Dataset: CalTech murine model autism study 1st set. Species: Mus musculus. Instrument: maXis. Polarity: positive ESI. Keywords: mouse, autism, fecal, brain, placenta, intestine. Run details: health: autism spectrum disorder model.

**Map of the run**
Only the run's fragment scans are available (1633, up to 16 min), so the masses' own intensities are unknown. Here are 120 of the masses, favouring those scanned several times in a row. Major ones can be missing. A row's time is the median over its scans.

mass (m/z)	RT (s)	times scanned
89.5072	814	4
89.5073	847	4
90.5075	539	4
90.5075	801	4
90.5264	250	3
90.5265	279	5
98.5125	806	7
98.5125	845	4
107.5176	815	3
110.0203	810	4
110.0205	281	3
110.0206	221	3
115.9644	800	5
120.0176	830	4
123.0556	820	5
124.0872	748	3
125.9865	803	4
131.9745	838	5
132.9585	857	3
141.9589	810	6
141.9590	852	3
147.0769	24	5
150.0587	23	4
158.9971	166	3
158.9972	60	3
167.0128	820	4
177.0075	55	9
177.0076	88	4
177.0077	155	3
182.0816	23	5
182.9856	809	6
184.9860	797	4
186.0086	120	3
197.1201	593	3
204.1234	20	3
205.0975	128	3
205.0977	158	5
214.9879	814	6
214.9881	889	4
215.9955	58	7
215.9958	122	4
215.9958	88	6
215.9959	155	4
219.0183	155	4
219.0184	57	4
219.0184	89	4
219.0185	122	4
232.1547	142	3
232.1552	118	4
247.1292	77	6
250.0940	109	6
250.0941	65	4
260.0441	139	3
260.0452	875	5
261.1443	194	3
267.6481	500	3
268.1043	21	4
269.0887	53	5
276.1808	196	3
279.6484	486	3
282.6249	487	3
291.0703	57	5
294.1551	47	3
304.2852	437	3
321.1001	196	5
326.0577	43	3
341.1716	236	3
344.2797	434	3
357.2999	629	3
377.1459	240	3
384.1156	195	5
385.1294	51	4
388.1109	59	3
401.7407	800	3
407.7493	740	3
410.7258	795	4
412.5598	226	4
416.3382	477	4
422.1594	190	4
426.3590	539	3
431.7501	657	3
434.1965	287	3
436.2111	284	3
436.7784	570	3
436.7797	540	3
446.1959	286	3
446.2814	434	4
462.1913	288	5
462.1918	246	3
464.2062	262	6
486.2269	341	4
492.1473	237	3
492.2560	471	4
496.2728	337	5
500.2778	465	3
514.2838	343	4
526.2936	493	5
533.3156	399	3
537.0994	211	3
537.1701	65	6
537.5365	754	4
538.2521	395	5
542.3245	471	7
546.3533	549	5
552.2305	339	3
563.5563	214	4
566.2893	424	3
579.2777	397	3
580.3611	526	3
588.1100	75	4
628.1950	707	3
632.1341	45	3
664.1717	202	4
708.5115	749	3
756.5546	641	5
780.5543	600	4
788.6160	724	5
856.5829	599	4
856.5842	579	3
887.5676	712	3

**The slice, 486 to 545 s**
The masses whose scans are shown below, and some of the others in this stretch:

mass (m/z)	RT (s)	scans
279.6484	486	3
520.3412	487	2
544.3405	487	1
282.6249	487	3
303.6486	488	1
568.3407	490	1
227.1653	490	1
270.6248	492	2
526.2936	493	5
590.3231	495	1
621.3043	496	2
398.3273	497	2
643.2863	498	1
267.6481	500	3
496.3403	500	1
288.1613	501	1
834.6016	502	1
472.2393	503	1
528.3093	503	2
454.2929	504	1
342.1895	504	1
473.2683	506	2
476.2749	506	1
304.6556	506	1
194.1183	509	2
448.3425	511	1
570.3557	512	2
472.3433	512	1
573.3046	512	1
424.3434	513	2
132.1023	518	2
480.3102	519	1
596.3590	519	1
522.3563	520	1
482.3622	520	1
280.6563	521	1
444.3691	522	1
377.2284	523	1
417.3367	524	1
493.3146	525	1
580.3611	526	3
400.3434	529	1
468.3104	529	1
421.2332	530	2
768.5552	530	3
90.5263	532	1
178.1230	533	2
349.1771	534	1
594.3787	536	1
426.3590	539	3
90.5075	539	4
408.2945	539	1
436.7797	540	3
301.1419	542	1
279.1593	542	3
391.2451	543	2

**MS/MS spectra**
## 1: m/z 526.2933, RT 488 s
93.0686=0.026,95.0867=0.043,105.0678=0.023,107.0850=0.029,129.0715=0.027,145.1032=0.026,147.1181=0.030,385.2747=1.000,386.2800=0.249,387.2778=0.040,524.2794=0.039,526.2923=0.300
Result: Level 3: LPE 22:6 | C27H44NO7P | [M+H]+.
Fragment ions: 385.2747 C25H37O3+ (C2H8NO4P lost); 526.2923 precursor

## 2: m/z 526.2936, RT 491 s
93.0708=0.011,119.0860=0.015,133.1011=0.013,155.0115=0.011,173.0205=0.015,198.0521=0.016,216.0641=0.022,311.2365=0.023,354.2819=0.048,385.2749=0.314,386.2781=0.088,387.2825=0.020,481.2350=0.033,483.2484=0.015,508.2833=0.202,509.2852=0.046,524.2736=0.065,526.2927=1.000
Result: lysophosphatidylethanolamine; LPE 22:6; C27H44NO7P; [M+H]+.
Fragment ions: 119.0860 C9H11+; 133.1011 C10H13+; 173.0205 C3H10O6P+; 198.0521 C5H13NO5P+; 216.0641 C12H10NO3+; 311.2365 C22H31O+; 385.2749 C25H37O3+ (C2H8NO4P lost); 481.2350 C25H38O7P+ (C2H7N lost); 483.2484 C25H40O7P+ (C2H5N lost); 508.2833 C27H43NO6P+ (H2O lost); 526.2927 precursor

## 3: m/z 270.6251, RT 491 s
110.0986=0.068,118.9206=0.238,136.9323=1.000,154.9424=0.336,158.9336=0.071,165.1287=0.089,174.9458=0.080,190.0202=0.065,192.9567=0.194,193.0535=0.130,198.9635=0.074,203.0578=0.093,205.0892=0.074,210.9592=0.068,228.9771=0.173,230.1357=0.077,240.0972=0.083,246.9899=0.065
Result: Reads as inorganic or metal-containing ion. A better scan would help confirm this.

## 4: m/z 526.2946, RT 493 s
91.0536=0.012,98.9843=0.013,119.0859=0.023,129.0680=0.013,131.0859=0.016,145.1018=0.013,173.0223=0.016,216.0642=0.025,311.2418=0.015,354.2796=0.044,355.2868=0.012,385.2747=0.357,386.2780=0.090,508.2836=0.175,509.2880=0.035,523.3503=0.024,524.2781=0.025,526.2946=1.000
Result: Lipid: LPE 22:6 (C27H44NO7P, [M+H]+). Double-bond position and branching are not determined.
Fragment ions: 119.0859 C9H11+; 131.0859 C10H11+; 216.0642 C12H10NO3+; 354.2796 C24H36NO+ (C3H9O6P lost); 385.2747 C25H37O3+ (C2H8NO4P lost); 508.2836 C27H43NO6P+ (H2O lost); 526.2946 precursor

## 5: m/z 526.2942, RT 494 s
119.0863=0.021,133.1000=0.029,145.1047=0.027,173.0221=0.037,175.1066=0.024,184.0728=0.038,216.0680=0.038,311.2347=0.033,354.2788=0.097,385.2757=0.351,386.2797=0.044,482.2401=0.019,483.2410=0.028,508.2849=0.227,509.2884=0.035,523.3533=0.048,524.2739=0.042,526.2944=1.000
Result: The ion is C27H45NO7P+. A better scan would help confirm this.

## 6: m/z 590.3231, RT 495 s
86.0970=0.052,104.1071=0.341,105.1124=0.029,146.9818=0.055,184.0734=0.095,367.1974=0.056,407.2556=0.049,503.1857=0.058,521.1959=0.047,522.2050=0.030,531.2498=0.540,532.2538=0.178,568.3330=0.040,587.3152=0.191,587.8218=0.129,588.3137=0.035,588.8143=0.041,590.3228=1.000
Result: Likely the lipid LPC 22:6 (C30H50NO7P, [M+Na]+).
Fragment ions: 86.0970 C5H12N+; 104.1071 C5H14NO+; 146.9818 C2H5NaO4P+; 531.2498 C27H41NaO7P+ (C3H9N lost); 590.3228 precursor

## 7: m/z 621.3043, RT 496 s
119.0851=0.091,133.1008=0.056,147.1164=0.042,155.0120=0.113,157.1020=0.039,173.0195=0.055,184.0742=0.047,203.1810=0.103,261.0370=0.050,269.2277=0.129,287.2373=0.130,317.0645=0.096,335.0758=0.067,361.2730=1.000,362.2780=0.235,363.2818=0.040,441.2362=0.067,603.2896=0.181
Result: Likely the lipid LPI 20:4 (C29H49O12P, [M+H]+).
Fragment ions: 119.0851 C9H11+; 133.1008 C10H13+; 147.1164 C11H15+; 173.0195 C3H10O6P+; 287.2373 C20H31O+; 317.0645 C16H13O7+; 335.0758 C16H15O8+; 361.2730 C23H37O3+; 441.2362 C23H38O6P+ (C6H12O6 lost); 603.2896 C29H48O11P+ (H2O lost)

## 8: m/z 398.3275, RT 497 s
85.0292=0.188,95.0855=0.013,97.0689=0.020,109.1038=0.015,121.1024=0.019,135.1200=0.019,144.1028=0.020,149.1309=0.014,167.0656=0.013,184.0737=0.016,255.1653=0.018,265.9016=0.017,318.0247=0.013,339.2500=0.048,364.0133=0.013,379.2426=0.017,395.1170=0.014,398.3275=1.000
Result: acylcarnitine; CAR 16:1; C23H43NO4; [M+H]+.
Fragment ions: 85.0292 C4H5O2+; 95.0855 C7H11+; 149.1309 C11H17+; 339.2500 C20H35O4+ (C3H9N lost); 398.3275 precursor

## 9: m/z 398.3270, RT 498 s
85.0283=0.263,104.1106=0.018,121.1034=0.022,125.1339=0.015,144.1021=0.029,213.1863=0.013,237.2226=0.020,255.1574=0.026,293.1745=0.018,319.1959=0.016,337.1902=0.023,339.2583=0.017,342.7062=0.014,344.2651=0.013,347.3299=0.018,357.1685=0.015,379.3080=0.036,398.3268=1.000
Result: The ion is C23H44NO4+. Class: Fatty Acyls.
Fragment ions: 85.0283 C4H5O2+; 144.1021 C7H14NO2+; 255.1574 C14H23O4+ (C9H21N lost); 379.3080 C23H41NO3+•; 398.3268 precursor

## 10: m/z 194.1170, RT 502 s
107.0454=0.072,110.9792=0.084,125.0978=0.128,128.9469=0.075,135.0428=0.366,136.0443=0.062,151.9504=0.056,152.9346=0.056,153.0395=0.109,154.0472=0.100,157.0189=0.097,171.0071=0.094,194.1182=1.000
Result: Ion formula probably C11H16NO2+.

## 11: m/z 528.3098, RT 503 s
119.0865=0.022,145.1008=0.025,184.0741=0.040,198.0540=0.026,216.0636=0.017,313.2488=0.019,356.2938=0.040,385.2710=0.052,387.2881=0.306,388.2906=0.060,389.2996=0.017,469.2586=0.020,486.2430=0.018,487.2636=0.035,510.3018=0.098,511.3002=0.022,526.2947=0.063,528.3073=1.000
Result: The ion is C27H47NO7P+.
Fragment ions: 145.1008 C11H13+; 198.0540 C12H8NO2+; 356.2938 C24H38NO+ (C3H9O6P lost); 387.2881 C25H39O3+ (C2H8NO4P lost); 528.3073 precursor

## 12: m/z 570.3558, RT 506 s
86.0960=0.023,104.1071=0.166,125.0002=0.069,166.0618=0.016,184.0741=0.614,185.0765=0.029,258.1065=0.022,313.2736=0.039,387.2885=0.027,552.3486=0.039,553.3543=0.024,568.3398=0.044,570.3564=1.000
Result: Fragments are those of a lysophosphatidylcholine. Mass fits LPC 22:5, C30H52NO7P, as [M+H]+.
Fragment ions: 104.1071 C5H14NO+; 125.0002 C2H6O4P+; 313.2736 C19H37O3+; 387.2885 C25H39O3+ (C5H14NO4P lost); 570.3564 precursor

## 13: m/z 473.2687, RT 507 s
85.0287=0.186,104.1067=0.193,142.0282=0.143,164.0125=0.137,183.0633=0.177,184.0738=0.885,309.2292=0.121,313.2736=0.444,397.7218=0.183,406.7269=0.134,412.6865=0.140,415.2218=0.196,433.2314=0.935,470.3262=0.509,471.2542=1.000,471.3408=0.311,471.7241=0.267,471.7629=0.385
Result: By mass alone: 104.1067 C5H14NO+, 85.0287 C4H5O2+. No formula scored well. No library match.

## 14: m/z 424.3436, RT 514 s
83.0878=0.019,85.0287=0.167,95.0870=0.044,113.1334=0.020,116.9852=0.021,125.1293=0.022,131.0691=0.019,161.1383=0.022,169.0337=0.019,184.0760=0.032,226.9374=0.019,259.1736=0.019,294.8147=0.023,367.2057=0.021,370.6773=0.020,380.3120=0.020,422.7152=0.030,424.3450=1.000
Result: By mass alone: 161.1383 C6H17N4O+, 85.0287 C4H5O2+. No formula scored well. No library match.

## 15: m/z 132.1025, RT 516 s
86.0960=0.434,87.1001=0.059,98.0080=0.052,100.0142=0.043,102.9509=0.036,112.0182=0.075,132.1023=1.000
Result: C6H14NO2+; most likely C6H13NO2 as [M+H]+. No structure assigned. A better scan would help confirm this.
Fragment ions: 86.0960 C5H12N+ (CH2O2 lost); 132.1023 precursor
Ranked candidates for C6H13NO2 [M+H]+: Leucine, CC(C)CC(N)C(=O)O, p=0.36; Isoleucine, CCC(C)C(N)C(=O)O, p=0.07; not listed, p=0.57

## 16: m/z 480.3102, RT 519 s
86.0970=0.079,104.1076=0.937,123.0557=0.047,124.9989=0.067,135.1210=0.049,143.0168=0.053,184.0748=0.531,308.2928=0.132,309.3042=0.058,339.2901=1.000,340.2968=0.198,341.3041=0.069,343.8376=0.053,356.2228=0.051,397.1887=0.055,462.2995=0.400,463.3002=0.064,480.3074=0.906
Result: The ion is C23H47NO7P+. Class: Glycerophospholipids.
Fragment ions: 86.0970 C5H12N+; 104.1076 C5H14NO+; 124.9989 C2H6O4P+; 184.0748 C12H10NO+; 308.2928 C20H38NO+ (C3H9O6P lost); 339.2901 C21H39O3+ (C2H8NO4P lost); 341.3041 C21H41O3+ (C2H6NO4P lost); 462.2995 C23H45NO6P+ (H2O lost); 480.3074 precursor

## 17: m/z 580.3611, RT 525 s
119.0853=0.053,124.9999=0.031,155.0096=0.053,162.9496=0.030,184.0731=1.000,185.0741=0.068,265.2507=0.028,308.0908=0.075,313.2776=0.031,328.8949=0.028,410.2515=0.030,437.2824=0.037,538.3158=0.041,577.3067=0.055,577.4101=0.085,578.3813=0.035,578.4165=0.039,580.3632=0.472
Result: Ion formula probably C28H55NO9P+.
Fragment ions: 119.0853 C9H11+; 155.0096 C3H8O5P+; 184.0731 C5H15NO4P+; 538.3158 C25H49NO9P+ (C3H6 lost); 580.3632 precursor

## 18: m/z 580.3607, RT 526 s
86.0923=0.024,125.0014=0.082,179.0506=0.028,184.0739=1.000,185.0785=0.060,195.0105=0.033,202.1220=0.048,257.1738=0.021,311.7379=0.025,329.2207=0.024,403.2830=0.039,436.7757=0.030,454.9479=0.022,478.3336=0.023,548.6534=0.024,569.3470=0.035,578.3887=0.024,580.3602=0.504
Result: Ion formula probably C28H55NO9P+.
Fragment ions: 202.1220 C13H16NO+; 580.3602 precursor

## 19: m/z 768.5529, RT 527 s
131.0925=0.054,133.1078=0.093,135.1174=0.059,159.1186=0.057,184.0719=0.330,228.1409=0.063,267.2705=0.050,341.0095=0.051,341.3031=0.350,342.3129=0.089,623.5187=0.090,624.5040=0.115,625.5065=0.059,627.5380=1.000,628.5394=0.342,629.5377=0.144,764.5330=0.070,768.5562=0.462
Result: The ion is C43H79NO8P+.
Fragment ions: 135.1174 C10H15+; 184.0719 C5H15NO4P+; 341.3031 C21H41O3+; 342.3129 C24H40N+; 768.5562 precursor

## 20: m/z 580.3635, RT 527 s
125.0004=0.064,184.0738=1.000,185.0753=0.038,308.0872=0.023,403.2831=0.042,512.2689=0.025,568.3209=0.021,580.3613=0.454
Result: C28H55NO9P+; most likely C28H54NO9P as [M+H]+. No structure assigned. A better scan would help confirm this.
Fragment ions: 125.0004 C2H6O4P+; 403.2831 C25H39O4+; 580.3613 precursor

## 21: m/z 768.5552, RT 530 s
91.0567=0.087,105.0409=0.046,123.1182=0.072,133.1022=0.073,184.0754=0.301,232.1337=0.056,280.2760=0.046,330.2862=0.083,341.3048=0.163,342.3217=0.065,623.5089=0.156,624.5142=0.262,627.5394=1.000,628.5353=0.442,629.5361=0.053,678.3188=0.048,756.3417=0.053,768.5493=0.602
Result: The ion is C43H79NO8P+.

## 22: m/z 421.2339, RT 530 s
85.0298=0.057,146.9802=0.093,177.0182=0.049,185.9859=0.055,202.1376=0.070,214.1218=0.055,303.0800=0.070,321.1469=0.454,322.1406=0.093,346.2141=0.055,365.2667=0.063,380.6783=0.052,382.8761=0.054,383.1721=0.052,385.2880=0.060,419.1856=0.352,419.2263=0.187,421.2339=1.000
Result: Ion formula probably C18H39NaO7P+. A better scan would help confirm this.

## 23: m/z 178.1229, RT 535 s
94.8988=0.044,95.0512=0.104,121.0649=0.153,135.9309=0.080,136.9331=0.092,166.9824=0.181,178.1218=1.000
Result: Ion formula probably C11H16NO+. A better scan would help confirm this.

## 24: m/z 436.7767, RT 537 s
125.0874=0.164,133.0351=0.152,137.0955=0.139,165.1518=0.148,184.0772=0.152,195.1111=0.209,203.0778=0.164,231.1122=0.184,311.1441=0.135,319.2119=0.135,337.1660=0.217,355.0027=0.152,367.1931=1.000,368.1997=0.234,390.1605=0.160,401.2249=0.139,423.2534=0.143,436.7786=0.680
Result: No formula scored well. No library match.

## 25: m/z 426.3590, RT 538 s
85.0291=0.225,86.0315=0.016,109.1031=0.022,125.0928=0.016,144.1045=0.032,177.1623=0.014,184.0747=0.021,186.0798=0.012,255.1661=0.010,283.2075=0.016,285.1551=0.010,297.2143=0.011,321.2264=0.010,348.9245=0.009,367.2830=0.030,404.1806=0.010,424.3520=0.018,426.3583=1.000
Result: The ion is C25H48NO4+. Class: Fatty Acyls.
Fragment ions: 85.0291 C4H5O2+; 177.1623 C13H21+; 367.2830 C22H39O4+ (C3H9N lost); 426.3583 precursor

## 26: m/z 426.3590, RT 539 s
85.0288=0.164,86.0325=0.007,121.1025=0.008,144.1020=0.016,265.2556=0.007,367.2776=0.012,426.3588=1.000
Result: The ion is C25H48NO4+.
Fragment ions: 85.0288 C4H5O2+; 144.1020 C7H14NO2+; 426.3588 precursor

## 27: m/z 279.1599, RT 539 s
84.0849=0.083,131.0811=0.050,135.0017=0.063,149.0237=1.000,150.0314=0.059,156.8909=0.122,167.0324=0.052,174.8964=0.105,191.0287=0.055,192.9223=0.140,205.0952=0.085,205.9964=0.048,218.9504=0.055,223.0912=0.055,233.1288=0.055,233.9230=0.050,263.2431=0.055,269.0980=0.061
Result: C16H23O4+; most likely C16H22O4 as [M+H]+. No structure assigned.
Fragment ions: 149.0237 C8H5O3+ (C8H18O lost); 167.0324 C8H7O4+ (C8H16 lost)

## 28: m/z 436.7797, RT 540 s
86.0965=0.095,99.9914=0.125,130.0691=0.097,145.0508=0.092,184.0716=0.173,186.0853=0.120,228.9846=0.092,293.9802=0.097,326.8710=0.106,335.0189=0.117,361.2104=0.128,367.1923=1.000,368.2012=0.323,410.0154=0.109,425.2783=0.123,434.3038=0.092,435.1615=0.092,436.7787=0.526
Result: By mass alone: 86.0965 C5H12N+. No formula scored well. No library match.

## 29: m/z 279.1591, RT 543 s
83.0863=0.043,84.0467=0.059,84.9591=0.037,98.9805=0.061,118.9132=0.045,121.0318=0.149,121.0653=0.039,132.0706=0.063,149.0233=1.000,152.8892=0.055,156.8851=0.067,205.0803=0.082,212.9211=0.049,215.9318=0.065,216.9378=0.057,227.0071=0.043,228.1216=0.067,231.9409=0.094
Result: C16H23O4+; most likely C16H22O4 as [M+H]+. No structure assigned.
Fragment ions: 83.0863 C6H11+ (C10H12O4 lost); 149.0233 C8H5O3+ (C8H18O lost)
Ranked candidates for C16H22O4 [M+H]+: Dibutyl phthalate, CCCCOC(=O)c1ccccc1C(=O)OCCCC, p=0.23; Diisobutyl phthalate, CC(C)COC(=O)c1ccccc1C(=O)OCC(C)C, p=0.04; not listed, p=0.73

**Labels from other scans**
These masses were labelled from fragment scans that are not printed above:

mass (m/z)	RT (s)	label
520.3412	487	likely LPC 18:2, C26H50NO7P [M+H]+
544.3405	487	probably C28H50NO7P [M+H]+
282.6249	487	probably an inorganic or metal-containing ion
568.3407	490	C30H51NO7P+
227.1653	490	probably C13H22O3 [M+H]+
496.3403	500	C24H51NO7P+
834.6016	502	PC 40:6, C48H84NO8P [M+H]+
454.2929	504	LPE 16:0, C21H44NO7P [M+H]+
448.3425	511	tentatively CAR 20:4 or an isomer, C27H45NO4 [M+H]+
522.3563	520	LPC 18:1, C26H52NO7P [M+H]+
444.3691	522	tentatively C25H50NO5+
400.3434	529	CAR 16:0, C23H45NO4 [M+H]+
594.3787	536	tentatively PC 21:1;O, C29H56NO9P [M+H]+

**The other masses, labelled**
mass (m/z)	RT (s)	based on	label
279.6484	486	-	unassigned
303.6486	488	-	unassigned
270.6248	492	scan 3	probably an inorganic or metal-containing ion
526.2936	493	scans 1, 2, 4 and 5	LPE 22:6, C27H44NO7P [M+H]+
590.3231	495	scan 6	likely LPC 22:6, C30H50NO7P [M+Na]+
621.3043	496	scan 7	likely LPI 20:4, C29H49O12P [M+H]+
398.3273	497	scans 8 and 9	CAR 16:1, C23H43NO4 [M+H]+
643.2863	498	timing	probably [M+Na]+ of the molecule that gives 621.3043 (likely LPI 20:4)
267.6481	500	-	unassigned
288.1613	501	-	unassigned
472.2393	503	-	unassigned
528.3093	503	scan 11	C27H47NO7P+
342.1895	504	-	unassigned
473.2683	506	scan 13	unassigned
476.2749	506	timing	probably [M+Na]+ of the molecule that gives 454.2929 (LPE 16:0)
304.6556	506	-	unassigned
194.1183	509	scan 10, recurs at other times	tentatively C11H16NO2+ (perhaps background, or a peak's tail)
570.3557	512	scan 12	LPC 22:5, C30H52NO7P [M+H]+
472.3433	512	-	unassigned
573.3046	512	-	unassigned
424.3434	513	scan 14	unassigned
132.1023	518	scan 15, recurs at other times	probably C6H13NO2 [M+H]+ (perhaps background, or a peak's tail)
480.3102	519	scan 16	C23H47NO7P+
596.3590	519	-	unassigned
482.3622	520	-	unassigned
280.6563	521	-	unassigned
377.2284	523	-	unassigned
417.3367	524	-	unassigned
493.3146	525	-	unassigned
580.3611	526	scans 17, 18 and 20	probably C28H54NO9P [M+H]+
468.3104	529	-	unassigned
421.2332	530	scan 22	tentatively C18H39NaO7P+
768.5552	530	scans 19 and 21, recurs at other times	C43H79NO8P+ (perhaps background, or a peak's tail)
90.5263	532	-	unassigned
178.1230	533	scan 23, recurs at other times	tentatively C11H16NO+ (perhaps background, or a peak's tail)
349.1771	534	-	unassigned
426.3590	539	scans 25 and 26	C25H48NO4+
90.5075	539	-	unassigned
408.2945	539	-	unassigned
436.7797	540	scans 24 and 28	unassigned
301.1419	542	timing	probably [M+Na]+ of the molecule that gives 279.1593 (C16H22O4)
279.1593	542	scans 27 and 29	probably C16H22O4 [M+H]+
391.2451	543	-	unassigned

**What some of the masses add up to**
- At 496 s, 2 masses probably come from one molecule, likely LPI 20:4 (C29H49O12P): 621.3043 [M+H]+ and 643.2863 [M+Na]+.
- At 504 s, 2 masses probably come from one molecule, LPE 16:0 (C21H44NO7P): 454.2929 [M+H]+ and 476.2749 [M+Na]+.
- At 542 s, 2 masses probably come from one molecule, C16H22O4: 279.1593 [M+H]+ and 301.1419 [M+Na]+.